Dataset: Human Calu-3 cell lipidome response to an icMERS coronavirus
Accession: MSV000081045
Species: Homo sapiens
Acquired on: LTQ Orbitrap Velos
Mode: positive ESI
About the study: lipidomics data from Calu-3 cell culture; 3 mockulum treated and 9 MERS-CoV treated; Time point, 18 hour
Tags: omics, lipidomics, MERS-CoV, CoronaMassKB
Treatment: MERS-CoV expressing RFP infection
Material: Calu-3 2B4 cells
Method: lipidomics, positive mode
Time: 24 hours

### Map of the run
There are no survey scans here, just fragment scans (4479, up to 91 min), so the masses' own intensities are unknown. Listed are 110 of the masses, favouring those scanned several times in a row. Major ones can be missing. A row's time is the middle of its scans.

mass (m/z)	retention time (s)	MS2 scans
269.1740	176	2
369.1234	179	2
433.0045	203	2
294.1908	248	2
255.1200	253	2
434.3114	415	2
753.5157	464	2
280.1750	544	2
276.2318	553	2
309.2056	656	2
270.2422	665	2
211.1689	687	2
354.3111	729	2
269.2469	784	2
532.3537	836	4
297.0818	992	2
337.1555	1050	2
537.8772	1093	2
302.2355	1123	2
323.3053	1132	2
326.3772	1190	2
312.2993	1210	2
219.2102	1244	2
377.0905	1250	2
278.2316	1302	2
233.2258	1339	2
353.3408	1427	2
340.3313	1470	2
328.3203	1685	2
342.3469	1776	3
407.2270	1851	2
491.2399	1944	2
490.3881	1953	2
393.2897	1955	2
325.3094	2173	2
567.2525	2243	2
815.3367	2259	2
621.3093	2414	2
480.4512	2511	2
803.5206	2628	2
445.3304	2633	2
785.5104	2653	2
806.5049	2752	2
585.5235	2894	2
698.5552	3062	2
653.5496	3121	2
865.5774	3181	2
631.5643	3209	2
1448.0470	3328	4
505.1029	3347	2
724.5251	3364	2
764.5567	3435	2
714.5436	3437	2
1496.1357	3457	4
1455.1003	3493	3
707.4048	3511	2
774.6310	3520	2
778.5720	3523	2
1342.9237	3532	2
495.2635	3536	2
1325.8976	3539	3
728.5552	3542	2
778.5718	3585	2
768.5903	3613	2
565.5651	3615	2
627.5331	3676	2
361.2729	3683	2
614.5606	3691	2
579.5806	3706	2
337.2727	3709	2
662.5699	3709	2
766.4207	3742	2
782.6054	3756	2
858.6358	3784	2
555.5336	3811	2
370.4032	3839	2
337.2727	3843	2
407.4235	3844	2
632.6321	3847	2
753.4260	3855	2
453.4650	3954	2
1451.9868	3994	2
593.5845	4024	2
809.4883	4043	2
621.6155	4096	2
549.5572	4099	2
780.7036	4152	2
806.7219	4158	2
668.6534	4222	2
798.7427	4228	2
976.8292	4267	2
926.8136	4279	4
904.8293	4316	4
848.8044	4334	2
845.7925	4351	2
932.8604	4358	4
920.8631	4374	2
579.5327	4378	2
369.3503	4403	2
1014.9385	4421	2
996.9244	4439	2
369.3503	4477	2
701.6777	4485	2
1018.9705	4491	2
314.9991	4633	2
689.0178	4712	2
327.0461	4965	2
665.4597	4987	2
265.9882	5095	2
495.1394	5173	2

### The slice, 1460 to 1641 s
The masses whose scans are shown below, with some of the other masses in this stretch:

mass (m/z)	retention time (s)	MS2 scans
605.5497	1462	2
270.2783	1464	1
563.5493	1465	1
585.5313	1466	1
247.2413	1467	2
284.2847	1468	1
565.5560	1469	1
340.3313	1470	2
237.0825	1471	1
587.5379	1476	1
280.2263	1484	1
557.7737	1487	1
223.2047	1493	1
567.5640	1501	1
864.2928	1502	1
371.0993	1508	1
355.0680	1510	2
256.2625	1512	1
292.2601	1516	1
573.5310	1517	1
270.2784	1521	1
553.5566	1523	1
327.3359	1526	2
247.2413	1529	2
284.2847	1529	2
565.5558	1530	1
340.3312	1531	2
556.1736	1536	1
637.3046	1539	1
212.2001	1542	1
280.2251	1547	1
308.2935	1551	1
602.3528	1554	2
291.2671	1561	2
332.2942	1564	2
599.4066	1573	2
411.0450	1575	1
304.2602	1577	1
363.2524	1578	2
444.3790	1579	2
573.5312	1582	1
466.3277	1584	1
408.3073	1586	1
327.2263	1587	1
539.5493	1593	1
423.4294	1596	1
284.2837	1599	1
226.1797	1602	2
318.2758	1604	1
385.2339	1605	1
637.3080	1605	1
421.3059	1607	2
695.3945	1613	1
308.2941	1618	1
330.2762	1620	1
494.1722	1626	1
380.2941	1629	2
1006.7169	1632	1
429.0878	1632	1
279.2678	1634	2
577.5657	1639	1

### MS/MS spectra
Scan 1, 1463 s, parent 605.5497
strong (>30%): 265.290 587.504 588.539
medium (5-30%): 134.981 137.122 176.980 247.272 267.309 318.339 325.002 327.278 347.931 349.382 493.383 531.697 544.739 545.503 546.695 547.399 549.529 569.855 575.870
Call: Ion formula C39H73O4+; adduct and structure open. This scan alone may not settle the call.

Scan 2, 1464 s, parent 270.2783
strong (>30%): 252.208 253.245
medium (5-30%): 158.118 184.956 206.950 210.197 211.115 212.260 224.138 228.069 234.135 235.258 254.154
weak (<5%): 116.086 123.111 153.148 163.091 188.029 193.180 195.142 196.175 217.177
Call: Tentative composition C17H36NO+. This scan alone may not settle the call. Much of the strong signal is not assigned to this ion.

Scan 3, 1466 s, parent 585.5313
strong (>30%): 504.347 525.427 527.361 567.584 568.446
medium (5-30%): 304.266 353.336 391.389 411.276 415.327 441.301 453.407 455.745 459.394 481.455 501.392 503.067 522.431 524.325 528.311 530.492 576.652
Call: Ion formula C36H70N2NaO2+; adduct and structure open. Another ion of the same compound would help confirm this. Much of the strong signal is not assigned to this ion.

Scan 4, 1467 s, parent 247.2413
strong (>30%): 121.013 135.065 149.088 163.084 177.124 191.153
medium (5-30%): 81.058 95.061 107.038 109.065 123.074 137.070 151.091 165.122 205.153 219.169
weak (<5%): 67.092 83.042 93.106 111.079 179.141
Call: Ion formula C18H31+; adduct and structure open. This scan alone may not settle the call. Much of the strong signal is not assigned to this ion.

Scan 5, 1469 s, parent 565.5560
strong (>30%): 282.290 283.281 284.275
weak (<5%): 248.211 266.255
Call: Tentative composition C36H71N2O2+. The selected precursor is its M+2 isotope peak.

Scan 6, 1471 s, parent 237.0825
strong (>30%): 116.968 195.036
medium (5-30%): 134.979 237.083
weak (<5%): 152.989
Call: Likely inorganic or metal-containing ion. (p = 0.93)

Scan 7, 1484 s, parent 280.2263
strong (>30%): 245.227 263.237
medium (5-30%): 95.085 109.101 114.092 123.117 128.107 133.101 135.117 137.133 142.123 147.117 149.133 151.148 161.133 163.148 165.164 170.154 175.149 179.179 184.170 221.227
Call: Small ions: 161.133 C12H17+, 149.133 C11H17+, 123.117 C9H15+, 109.101 C8H13+, 95.085 C7H11+.

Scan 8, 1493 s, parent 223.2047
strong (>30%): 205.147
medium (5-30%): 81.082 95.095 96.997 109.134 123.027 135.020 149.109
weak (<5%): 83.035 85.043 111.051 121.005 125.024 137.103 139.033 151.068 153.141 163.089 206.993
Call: Tentative composition C15H27O+. This scan alone may not settle the call. Much of the strong signal is not assigned to this ion.

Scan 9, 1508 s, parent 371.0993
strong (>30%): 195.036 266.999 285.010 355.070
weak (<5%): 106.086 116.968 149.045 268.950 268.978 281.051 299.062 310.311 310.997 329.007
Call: Likely siloxane background ion. (p = 0.95)

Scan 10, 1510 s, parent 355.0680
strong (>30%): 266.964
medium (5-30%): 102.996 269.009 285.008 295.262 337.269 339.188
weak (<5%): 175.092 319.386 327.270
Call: Likely siloxane background ion. This scan alone may not settle the call. (p = 0.93)

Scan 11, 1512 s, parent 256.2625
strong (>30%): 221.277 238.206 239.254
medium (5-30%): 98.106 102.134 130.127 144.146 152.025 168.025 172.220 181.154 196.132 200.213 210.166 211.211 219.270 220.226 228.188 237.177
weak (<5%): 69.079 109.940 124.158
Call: Tentative composition C16H34NO+. This scan alone may not settle the call. Much of the strong signal is not assigned to this ion.

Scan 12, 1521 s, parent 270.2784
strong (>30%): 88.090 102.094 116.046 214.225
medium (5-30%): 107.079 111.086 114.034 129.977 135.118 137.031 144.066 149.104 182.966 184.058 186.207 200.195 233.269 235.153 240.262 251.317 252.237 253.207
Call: Tentative composition C17H36NO+. This scan alone may not settle the call.

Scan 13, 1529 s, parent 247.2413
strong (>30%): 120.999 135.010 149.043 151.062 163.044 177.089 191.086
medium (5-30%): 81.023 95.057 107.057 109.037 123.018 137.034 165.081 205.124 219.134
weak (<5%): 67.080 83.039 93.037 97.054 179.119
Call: Ion formula C18H31+; adduct and structure open. This scan alone may not settle the call. Much of the strong signal is not assigned to this ion.

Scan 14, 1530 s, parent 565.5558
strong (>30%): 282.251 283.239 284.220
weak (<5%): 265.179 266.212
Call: Tentative composition C36H71N2O2+. The selected precursor is its M+2 isotope peak.

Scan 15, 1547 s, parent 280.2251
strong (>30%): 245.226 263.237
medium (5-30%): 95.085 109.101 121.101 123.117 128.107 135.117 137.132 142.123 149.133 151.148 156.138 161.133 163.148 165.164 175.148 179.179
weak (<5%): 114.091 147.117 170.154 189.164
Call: Small ions: 165.164 C12H21+, 128.107 C7H14NO+, 123.117 C9H15+, 109.101 C8H13+, 95.085 C7H11+.

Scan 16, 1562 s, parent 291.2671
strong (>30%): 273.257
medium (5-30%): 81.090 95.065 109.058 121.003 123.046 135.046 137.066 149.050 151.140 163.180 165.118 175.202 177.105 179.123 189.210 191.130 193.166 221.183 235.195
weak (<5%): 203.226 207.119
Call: Losses from the precursor: H2O to 273.257. C20H35O+; most likely C20H34O as [M+H]+. No structure assigned. (p = 0.72).
Structure candidates for C20H34O [M+H]+, most likely first:
- Manoyl oxide, C=CC1(C)CCC2C(C)(CCC3C(C)(C)CCCC32C)O1: 0.15
- something else: 0.85

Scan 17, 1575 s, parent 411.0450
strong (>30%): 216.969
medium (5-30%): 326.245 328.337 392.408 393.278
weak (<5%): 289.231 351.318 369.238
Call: Ranked ion formulas (unconfirmed): C17H16O10P+ 0.18; C18H16ClO9+ 0.13.

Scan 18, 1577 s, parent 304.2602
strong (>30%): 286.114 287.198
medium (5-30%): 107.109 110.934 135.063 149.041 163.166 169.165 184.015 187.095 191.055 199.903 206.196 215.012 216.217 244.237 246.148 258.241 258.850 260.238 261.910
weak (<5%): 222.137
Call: Ion formula C18H35NNaO+; adduct and structure open. Another ion of the same compound would help confirm this.

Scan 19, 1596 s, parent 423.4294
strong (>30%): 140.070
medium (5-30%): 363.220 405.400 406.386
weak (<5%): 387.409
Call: Tentative composition C27H55N2O+. This scan alone may not settle the call. Much of the strong signal is not assigned to this ion.

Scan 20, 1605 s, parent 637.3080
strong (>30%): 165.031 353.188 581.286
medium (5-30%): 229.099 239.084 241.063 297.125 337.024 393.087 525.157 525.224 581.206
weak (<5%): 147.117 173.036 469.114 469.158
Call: Ranked ion formulas (unconfirmed): C33H46N2NaO9+ 0.35; C30H50KN2O10+ 0.09.

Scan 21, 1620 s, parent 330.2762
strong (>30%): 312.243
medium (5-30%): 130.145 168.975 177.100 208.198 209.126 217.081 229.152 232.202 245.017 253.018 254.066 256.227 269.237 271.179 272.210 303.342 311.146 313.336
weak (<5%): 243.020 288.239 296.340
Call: Tentatively the lipid FA 20:2 amide (C20H37NO, [M+Na]+). Another ion of the same compound would help confirm this. (p = 0.60)

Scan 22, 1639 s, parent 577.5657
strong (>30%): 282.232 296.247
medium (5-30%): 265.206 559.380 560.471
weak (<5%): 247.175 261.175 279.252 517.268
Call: Ranked ion formulas (unconfirmed): C37H73N2O2+ 0.26.

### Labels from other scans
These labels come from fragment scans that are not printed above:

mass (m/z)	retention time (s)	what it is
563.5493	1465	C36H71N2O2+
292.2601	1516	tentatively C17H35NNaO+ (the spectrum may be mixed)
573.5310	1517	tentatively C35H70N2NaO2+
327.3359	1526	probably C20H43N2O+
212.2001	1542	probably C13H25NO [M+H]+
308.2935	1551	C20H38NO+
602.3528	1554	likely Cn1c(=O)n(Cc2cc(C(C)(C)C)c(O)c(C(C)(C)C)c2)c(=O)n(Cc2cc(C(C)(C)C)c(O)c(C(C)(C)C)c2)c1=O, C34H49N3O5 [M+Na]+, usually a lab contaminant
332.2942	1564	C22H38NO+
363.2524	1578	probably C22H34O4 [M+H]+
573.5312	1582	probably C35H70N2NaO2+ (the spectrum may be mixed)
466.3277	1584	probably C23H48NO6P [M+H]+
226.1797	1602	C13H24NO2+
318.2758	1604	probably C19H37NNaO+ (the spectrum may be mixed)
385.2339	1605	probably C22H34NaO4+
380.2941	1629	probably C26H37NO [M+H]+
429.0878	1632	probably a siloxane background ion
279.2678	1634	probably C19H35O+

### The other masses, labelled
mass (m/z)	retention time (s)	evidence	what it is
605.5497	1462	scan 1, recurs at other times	probably C39H73O4+ (perhaps background, or a peak's tail)
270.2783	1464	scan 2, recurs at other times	tentatively C17H36NO+ (the spectrum may be mixed) (perhaps background, or a peak's tail)
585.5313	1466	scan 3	probably C36H70N2NaO2+ (the spectrum may be mixed)
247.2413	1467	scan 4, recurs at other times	probably C18H31+ (the spectrum may be mixed) (perhaps background, or a peak's tail)
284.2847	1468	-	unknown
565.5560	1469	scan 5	perhaps an isotope peak of C36H71N2O2+
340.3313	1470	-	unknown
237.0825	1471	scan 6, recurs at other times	probably an inorganic or metal-containing ion (perhaps background, or a peak's tail)
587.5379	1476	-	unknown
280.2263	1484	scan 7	unknown
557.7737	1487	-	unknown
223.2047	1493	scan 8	tentatively C15H27O+ (the spectrum may be mixed)
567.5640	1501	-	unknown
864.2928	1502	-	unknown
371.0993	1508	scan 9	probably a siloxane background ion
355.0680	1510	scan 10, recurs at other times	probably a siloxane background ion (perhaps background, or a peak's tail)
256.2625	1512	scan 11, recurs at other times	tentatively C16H34NO+ (the spectrum may be mixed) (perhaps background, or a peak's tail)
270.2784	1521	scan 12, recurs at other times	tentatively C17H36NO+ (perhaps background, or a peak's tail)
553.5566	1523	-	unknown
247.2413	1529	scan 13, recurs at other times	probably C18H31+ (the spectrum may be mixed) (perhaps background, or a peak's tail)
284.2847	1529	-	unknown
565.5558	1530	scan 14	perhaps an isotope peak of C36H71N2O2+
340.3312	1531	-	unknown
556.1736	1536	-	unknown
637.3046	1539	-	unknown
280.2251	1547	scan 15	unknown
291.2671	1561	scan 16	probably C20H34O [M+H]+
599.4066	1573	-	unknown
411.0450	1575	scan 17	unknown
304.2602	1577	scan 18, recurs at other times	probably C18H35NNaO+ (perhaps background, or a peak's tail)
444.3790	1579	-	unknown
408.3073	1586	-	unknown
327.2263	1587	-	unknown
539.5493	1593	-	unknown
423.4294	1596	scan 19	tentatively C27H55N2O+ (the spectrum may be mixed)
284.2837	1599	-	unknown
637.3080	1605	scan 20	unknown
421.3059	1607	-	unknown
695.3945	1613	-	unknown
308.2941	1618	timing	probably [M+H]+ of the molecule that gives 330.2762 (tentatively FA 20:2 amide)
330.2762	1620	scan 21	tentatively FA 20:2 amide, C20H37NO [M+Na]+
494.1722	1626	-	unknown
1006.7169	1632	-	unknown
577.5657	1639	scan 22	unknown

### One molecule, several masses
- At 1620 s, 2 masses probably come from one molecule, tentatively FA 20:2 amide (C20H37NO): 330.2762 [M+Na]+ and 308.2941 [M+H]+.